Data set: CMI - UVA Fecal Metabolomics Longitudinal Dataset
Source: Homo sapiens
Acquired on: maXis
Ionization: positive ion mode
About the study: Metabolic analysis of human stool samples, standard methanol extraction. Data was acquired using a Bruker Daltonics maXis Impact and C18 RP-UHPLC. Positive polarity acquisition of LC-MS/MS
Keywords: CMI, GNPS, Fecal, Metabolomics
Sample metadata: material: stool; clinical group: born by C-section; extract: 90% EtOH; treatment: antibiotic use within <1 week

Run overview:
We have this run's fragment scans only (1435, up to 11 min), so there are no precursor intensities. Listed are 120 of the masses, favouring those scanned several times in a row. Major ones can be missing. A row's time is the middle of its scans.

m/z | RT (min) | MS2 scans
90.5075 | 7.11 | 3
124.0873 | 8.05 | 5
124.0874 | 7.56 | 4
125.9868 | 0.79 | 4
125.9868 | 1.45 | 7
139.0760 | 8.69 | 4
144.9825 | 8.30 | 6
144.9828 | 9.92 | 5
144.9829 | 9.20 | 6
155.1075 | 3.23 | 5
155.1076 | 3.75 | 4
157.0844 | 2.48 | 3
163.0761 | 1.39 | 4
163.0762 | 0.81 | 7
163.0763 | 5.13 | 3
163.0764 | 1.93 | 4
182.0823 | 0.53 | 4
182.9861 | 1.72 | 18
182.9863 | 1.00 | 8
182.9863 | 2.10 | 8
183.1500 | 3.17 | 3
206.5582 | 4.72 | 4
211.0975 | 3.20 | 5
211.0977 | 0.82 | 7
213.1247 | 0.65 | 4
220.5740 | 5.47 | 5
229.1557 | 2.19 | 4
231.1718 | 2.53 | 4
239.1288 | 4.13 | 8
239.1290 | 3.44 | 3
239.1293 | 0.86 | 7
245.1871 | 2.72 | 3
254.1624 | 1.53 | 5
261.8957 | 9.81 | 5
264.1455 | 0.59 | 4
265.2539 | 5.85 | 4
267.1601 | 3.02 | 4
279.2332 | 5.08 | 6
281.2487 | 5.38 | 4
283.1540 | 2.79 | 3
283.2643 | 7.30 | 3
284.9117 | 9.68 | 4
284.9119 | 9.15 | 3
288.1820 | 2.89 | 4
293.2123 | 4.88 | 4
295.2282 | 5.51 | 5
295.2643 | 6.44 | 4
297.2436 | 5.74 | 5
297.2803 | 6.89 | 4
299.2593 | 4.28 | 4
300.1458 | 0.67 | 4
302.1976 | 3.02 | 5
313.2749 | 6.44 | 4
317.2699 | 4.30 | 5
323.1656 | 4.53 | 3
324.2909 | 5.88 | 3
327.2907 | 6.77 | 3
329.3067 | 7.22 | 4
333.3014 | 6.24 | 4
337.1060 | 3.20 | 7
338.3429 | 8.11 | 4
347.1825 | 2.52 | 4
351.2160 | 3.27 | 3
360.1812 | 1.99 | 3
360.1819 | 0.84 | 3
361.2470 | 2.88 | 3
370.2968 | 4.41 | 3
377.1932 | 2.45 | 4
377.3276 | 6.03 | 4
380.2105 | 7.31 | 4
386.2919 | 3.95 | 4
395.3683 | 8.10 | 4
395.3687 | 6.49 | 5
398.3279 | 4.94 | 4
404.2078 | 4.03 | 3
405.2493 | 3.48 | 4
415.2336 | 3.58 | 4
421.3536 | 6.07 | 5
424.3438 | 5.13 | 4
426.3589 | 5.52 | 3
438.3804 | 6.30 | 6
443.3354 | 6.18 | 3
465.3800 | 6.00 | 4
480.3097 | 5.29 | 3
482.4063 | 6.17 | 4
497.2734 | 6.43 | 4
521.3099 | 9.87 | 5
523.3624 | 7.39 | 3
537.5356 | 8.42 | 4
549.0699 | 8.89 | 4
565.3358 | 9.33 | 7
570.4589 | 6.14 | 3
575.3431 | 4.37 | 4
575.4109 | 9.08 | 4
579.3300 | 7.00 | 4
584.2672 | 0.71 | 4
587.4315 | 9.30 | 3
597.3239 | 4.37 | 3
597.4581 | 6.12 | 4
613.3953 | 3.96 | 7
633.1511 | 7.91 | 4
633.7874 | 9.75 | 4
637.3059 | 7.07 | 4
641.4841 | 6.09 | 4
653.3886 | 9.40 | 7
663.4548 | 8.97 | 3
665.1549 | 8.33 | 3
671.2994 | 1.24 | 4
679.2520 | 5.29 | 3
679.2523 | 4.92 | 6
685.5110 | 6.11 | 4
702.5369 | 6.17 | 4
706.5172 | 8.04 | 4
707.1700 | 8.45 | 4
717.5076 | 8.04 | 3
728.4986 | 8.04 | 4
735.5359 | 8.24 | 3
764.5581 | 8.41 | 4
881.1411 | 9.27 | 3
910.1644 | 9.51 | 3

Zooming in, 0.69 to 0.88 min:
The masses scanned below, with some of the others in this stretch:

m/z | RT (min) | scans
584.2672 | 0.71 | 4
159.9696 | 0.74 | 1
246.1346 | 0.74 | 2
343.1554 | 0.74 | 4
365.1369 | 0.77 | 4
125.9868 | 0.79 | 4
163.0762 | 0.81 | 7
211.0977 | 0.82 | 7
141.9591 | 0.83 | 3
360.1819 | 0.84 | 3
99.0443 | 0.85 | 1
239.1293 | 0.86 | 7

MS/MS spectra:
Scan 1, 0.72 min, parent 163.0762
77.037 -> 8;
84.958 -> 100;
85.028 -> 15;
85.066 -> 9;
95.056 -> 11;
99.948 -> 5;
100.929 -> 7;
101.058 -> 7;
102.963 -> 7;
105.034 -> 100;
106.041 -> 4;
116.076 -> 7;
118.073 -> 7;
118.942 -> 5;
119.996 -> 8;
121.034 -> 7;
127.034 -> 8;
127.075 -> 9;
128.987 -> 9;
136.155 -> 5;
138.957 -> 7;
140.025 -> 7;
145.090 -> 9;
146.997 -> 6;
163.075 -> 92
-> Composition C10H11O2+; not identified further. Possibly formed in the source.
Peaks: 85.028: C4H5O2+ (loss of C6H6); 105.034: C7H5O+ (loss of C3H6O); 163.075: C10H11O2+ precursor

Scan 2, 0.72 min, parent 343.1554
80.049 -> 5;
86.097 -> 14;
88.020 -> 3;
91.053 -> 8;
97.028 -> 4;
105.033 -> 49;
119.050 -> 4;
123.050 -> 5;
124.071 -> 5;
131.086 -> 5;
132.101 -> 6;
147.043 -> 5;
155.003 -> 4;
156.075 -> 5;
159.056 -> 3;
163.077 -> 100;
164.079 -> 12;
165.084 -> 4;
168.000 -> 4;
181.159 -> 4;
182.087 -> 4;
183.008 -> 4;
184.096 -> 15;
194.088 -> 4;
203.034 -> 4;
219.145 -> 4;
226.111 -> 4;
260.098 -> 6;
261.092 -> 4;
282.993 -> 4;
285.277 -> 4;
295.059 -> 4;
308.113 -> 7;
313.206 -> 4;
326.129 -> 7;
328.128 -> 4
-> Low-mass fragments fit 131.086 C10H11+, 86.097 C5H12N+, 80.049 C5H6N+.

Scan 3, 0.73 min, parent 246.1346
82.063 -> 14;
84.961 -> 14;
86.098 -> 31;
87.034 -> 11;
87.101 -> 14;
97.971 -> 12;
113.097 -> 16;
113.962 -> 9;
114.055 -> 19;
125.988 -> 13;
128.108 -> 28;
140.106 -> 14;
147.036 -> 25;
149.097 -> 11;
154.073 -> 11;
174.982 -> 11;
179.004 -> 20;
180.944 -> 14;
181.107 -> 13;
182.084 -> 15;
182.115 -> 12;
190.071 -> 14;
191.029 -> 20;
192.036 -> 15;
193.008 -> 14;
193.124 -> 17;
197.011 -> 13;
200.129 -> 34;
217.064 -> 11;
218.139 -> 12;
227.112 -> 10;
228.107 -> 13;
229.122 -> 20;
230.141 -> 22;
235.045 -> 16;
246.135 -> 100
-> Composition C11H20NO5+; not identified further.

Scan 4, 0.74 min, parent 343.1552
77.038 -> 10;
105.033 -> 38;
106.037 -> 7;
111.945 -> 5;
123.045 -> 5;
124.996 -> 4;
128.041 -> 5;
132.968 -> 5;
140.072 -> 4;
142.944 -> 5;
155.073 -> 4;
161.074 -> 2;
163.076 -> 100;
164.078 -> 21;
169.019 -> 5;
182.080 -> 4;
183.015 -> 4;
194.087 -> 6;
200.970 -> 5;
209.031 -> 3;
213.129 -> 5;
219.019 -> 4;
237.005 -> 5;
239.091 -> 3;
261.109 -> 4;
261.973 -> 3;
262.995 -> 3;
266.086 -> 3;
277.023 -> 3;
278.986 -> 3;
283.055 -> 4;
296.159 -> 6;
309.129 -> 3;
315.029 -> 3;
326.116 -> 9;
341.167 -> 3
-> [M+H]+ of C20H22O5; best candidate, uncertain: Di(propylene glycol) dibenzoate, CC(COCC(C)OC(=O)c1ccccc1)OC(=O)c1ccccc1. Class: Benzene and substituted derivatives.
Peaks: 77.038: C6H5+; 105.033: C7H5O+; 123.045: C7H7O2+; 163.076: C10H11O2+ (loss of C10H12O3)
Chance of each structure for C20H22O5 [M+H]+: Di(propylene glycol) dibenzoate, CC(COCC(C)OC(=O)c1ccccc1)OC(=O)c1ccccc1 (52%); 2-(2-benzoyloxypropoxy)propyl benzoate, CC(COC(=O)c1ccccc1)OCC(C)OC(=O)c1ccccc1 (8%); 3-(3-benzoyloxypropoxy)propyl benzoate, O=C(OCCCOCCCOC(=O)c1ccccc1)c1ccccc1 (6%); none of these (34%)

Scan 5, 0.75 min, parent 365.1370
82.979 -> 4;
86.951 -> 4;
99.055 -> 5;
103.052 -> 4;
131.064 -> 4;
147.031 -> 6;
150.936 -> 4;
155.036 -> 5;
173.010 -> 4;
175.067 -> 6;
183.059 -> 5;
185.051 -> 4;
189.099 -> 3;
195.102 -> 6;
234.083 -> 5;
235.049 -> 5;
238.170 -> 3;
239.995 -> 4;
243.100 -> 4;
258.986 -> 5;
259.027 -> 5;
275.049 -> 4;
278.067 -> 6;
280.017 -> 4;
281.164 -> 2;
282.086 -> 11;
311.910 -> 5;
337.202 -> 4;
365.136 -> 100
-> Composition C20H22NaO5+; not identified further. Another ion of the same compound would help confirm this.

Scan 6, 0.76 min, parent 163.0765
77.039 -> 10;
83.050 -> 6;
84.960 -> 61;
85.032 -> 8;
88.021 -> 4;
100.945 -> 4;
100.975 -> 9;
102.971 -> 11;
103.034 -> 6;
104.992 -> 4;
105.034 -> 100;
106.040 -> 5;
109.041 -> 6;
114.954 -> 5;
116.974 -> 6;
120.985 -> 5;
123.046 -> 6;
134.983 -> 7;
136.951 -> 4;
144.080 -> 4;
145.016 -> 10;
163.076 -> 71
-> Composition C10H11O2+; not identified further. Possibly formed in the source.
Peaks: 77.039: C6H5+ (loss of C4H6O2); 83.050: C5H7O+ (loss of C5H4O); 105.034: C7H5O+ (loss of C3H6O); 163.076: C10H11O2+ precursor

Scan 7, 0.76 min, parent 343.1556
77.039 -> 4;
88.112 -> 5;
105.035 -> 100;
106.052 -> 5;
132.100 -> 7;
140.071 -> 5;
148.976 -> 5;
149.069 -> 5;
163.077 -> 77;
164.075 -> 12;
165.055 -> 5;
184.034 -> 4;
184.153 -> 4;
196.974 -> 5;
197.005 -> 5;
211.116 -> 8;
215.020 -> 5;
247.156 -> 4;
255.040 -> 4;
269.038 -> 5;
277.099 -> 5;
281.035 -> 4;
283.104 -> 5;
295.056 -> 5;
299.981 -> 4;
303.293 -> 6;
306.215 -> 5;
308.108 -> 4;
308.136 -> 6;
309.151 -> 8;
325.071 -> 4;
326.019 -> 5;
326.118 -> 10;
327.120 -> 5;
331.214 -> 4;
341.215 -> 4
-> [M+H]+ of C20H22O5; probably Di(propylene glycol) dibenzoate, CC(COCC(C)OC(=O)c1ccccc1)OC(=O)c1ccccc1 or a near isomer. Class: Benzene and substituted derivatives.
Peaks: 105.035: C7H5O+; 165.055: C9H9O3+ (loss of C11H14O2)
Chance of each structure for C20H22O5 [M+H]+: Di(propylene glycol) dibenzoate, CC(COCC(C)OC(=O)c1ccccc1)OC(=O)c1ccccc1 (43%); 2-(2-benzoyloxypropoxy)propyl benzoate, CC(COC(=O)c1ccccc1)OCC(C)OC(=O)c1ccccc1 (9%); 3-(3-benzoyloxypropoxy)propyl benzoate, O=C(OCCCOCCCOC(=O)c1ccccc1)c1ccccc1 (8%); 3-(2-benzoyloxypropoxy)propyl benzoate, CC(COCCCOC(=O)c1ccccc1)OC(=O)c1ccccc1 (4%); none of these (36%)

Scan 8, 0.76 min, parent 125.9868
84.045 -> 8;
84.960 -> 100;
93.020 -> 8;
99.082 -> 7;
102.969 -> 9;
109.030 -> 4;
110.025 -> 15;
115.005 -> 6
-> Reads as calcium adduct ion (CaC3H4NO2+).

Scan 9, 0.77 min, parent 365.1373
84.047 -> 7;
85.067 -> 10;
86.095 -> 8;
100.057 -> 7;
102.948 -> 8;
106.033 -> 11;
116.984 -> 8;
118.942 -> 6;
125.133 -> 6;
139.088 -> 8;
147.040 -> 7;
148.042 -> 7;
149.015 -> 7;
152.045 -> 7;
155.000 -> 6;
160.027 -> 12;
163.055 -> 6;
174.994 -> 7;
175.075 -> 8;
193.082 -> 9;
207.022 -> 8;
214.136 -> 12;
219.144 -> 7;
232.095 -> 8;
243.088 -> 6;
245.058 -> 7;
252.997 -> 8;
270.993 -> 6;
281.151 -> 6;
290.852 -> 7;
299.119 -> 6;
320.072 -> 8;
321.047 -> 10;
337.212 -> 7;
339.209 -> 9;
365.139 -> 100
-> Low-mass fragments fit 152.045 C6H6N3O2+, 125.133 C9H17+.

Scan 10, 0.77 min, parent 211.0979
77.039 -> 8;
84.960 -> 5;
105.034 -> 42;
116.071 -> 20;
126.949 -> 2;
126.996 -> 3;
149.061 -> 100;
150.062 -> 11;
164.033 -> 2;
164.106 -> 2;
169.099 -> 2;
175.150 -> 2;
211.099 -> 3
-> Composition C11H15O4+; not identified further. This scan alone may not settle the call. Some main peaks are unassigned, so the spectrum may be mixed.

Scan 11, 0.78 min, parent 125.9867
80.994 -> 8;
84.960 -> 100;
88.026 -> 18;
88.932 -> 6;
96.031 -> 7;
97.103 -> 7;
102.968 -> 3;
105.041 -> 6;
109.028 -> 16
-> Likely inorganic or metal-containing ion.

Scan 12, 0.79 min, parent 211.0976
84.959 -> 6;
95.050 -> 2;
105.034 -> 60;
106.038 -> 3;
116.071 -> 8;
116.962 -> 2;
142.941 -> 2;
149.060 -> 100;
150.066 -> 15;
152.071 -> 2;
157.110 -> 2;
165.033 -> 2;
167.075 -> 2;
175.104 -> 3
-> [M+H]+ of C11H14O4, probably 2-(2-Hydroxyethoxy)ethyl benzoate, O=C(OCCOCCO)c1ccccc1. Class: Benzene and substituted derivatives. This scan alone may not settle the call.
Peaks: 105.034: C7H5O+ benzoyl; 149.060: C9H9O2+ (piece *CCOC(=O)c1ccccc1)
Chance of each structure for C11H14O4 [M+H]+: 2-(2-Hydroxyethoxy)ethyl benzoate, O=C(OCCOCCO)c1ccccc1 (77%); none of these (23%)

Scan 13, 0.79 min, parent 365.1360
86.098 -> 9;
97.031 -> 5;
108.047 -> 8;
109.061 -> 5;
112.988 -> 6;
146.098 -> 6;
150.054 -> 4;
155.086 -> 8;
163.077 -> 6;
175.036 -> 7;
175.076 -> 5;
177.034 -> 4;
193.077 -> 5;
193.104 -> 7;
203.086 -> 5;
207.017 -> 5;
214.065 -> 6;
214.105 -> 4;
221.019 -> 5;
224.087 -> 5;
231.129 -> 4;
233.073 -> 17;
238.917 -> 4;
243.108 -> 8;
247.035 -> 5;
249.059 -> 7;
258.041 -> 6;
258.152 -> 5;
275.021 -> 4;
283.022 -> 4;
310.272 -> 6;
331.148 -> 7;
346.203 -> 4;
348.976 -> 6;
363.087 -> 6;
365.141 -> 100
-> Losses from the precursor: H2S to 331.148. Low-mass fragments fit 155.086 C12H11+.

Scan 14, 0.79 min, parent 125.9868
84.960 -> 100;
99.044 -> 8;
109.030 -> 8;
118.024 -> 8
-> Likely inorganic or metal-containing ion. This scan alone may not settle the call.

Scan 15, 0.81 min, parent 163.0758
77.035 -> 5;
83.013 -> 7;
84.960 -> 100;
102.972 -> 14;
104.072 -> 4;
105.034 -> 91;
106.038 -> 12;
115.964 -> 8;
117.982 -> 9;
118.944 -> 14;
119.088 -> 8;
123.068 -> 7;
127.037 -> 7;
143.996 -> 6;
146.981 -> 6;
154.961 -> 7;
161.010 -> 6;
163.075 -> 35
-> Composition C10H11O2+; not identified further. Possibly formed in the source. Some main peaks are unassigned, so the spectrum may be mixed.

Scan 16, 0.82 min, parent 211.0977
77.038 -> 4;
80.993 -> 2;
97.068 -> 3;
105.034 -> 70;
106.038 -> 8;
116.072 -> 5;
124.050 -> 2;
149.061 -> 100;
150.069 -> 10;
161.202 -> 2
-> [M+H]+ of C11H14O4, probably 2-(2-Hydroxyethoxy)ethyl benzoate, O=C(OCCOCCO)c1ccccc1. Class: Benzene and substituted derivatives. This scan alone may not settle the call.
Peaks: 77.038: C6H5+ phenyl; 105.034: C7H5O+ benzoyl; 149.061: C9H9O2+ (piece *CCOC(=O)c1ccccc1)
Chance of each structure for C11H14O4 [M+H]+: 2-(2-Hydroxyethoxy)ethyl benzoate, O=C(OCCOCCO)c1ccccc1 (77%); none of these (23%)

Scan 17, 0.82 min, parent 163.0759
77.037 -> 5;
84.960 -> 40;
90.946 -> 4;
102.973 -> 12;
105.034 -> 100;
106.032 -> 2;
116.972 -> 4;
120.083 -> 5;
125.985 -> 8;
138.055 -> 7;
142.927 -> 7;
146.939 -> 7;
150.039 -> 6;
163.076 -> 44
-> Composition C10H11O2+; not identified further. Possibly formed in the source.
Peaks: 105.034: C7H5O+ (loss of C3H6O); 163.076: C10H11O2+ precursor

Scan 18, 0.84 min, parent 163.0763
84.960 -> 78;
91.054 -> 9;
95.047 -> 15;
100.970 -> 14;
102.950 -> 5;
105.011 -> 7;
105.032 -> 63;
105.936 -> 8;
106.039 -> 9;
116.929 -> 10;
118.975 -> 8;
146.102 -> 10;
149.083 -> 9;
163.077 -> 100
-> Composition C10H11O2+; not identified further. This scan alone may not settle the call.

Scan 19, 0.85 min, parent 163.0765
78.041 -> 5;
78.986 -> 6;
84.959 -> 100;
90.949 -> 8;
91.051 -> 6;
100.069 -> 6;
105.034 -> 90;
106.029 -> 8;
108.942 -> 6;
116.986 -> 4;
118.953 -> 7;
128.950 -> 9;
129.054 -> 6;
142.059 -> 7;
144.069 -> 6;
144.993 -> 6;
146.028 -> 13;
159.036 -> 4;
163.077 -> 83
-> Composition C10H11O2+; not identified further. This scan alone may not settle the call.

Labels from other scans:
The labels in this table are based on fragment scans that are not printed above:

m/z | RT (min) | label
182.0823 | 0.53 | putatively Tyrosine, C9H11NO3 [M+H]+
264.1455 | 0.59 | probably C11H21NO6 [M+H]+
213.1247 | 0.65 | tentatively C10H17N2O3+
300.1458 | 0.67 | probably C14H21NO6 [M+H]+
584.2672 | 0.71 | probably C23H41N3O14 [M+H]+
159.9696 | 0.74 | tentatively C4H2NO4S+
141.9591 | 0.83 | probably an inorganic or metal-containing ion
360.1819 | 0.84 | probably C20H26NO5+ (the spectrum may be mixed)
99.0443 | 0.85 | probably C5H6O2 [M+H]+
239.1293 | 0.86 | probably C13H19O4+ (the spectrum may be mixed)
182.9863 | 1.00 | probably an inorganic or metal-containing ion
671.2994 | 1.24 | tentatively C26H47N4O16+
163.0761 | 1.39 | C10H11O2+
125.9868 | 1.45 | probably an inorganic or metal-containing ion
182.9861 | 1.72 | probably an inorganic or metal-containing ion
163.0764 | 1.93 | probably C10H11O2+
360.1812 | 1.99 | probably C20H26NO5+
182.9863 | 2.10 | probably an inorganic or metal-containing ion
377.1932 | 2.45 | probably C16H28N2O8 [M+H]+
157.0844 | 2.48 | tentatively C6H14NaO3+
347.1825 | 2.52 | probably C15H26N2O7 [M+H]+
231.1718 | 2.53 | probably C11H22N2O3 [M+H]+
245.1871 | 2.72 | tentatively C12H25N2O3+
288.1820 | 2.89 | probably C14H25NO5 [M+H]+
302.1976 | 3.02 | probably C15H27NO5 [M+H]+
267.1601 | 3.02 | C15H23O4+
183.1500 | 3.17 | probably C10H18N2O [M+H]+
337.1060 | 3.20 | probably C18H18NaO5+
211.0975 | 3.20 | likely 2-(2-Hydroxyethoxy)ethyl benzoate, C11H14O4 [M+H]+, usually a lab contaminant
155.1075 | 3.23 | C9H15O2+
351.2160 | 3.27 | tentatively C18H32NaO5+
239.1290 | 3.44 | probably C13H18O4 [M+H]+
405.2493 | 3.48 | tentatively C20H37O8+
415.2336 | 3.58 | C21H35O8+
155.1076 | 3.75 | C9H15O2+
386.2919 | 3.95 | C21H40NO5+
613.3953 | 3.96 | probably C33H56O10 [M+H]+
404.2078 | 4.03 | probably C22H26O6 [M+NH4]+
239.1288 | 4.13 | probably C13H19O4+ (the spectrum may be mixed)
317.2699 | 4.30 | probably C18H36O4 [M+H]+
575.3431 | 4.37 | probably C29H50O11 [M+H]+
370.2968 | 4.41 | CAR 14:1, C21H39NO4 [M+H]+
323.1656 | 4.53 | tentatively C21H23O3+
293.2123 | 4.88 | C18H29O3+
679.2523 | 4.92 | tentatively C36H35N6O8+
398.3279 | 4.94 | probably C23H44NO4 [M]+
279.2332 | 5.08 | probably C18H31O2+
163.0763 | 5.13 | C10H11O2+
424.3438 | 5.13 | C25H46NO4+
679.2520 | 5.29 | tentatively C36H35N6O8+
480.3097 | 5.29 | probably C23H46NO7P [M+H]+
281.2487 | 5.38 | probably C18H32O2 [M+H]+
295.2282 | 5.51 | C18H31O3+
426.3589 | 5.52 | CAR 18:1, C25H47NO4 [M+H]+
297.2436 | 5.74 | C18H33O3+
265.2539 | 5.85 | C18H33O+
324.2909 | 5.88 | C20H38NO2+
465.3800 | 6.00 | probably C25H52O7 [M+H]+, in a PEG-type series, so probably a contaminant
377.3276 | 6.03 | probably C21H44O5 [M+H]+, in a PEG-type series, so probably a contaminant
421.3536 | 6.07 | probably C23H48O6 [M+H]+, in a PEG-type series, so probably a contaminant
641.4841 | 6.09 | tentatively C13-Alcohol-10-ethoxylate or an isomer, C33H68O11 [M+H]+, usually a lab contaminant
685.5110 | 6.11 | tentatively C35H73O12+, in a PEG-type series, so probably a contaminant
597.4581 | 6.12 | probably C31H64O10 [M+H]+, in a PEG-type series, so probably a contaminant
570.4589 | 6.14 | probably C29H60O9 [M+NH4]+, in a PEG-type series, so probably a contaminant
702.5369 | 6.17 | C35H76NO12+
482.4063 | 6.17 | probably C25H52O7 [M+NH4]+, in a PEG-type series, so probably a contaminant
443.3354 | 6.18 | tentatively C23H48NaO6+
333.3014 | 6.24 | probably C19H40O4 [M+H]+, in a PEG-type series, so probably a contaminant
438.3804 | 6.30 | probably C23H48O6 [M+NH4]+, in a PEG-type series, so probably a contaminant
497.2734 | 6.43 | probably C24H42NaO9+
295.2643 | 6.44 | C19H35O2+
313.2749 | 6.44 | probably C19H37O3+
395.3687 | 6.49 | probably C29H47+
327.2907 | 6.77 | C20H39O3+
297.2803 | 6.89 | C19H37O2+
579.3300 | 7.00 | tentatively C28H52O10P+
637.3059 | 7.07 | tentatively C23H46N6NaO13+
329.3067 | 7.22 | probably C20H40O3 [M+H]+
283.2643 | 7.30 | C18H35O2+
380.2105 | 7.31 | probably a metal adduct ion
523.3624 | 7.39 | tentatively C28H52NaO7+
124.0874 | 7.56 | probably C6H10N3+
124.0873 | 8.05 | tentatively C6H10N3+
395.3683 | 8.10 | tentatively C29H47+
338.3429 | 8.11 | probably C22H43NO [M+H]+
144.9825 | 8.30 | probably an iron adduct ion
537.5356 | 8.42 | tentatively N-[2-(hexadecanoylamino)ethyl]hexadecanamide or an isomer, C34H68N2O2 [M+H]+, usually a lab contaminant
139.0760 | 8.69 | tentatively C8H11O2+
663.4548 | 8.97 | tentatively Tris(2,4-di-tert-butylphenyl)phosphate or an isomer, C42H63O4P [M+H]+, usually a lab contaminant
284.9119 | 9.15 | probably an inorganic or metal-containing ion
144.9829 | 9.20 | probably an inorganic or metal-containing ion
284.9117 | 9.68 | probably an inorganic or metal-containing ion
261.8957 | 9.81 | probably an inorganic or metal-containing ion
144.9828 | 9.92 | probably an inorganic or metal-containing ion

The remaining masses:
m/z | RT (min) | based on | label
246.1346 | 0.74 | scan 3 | probably C11H20NO5+
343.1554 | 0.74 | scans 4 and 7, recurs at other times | likely Di(propylene glycol) dibenzoate or an isomer, C20H22O5 [M+H]+, usually a lab contaminant (perhaps background, or a peak's tail)
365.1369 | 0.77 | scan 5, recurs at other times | probably C20H22NaO5+ (perhaps background, or a peak's tail)
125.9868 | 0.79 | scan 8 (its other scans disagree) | probably a calcium adduct ion
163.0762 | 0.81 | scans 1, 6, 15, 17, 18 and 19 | C10H11O2+
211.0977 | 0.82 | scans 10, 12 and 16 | likely 2-(2-Hydroxyethoxy)ethyl benzoate, C11H14O4 [M+H]+, usually a lab contaminant
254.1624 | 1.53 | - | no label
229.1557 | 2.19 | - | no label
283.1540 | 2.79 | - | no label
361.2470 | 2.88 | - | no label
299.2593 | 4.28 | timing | probably [M+H-H2O]+ of the molecule that gives 317.2699 (C18H36O4)
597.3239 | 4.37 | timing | probably [M+Na]+ of the molecule that gives 575.3431 (C29H50O11)
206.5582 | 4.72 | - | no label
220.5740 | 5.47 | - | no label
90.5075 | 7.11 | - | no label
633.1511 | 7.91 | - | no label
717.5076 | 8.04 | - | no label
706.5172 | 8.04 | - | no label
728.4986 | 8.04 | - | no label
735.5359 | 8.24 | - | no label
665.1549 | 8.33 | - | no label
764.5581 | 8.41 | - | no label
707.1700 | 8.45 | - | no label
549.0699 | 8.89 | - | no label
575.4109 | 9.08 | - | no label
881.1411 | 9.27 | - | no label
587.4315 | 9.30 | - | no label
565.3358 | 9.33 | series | likely an ethoxylated polymer, in a series with steps of C2H4O
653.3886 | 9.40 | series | likely an ethoxylated polymer, in a series with steps of C2H4O
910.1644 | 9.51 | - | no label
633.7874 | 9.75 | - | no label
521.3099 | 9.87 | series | likely an ethoxylated polymer, in a series with steps of C2H4O

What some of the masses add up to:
- At 4.30 min, 2 masses probably come from one molecule, C18H36O4: 317.2699 [M+H]+ and 299.2593 [M+H-H2O]+.
- At 4.37 min, 2 masses probably come from one molecule, C29H50O11: 575.3431 [M+H]+ and 597.3239 [M+Na]+.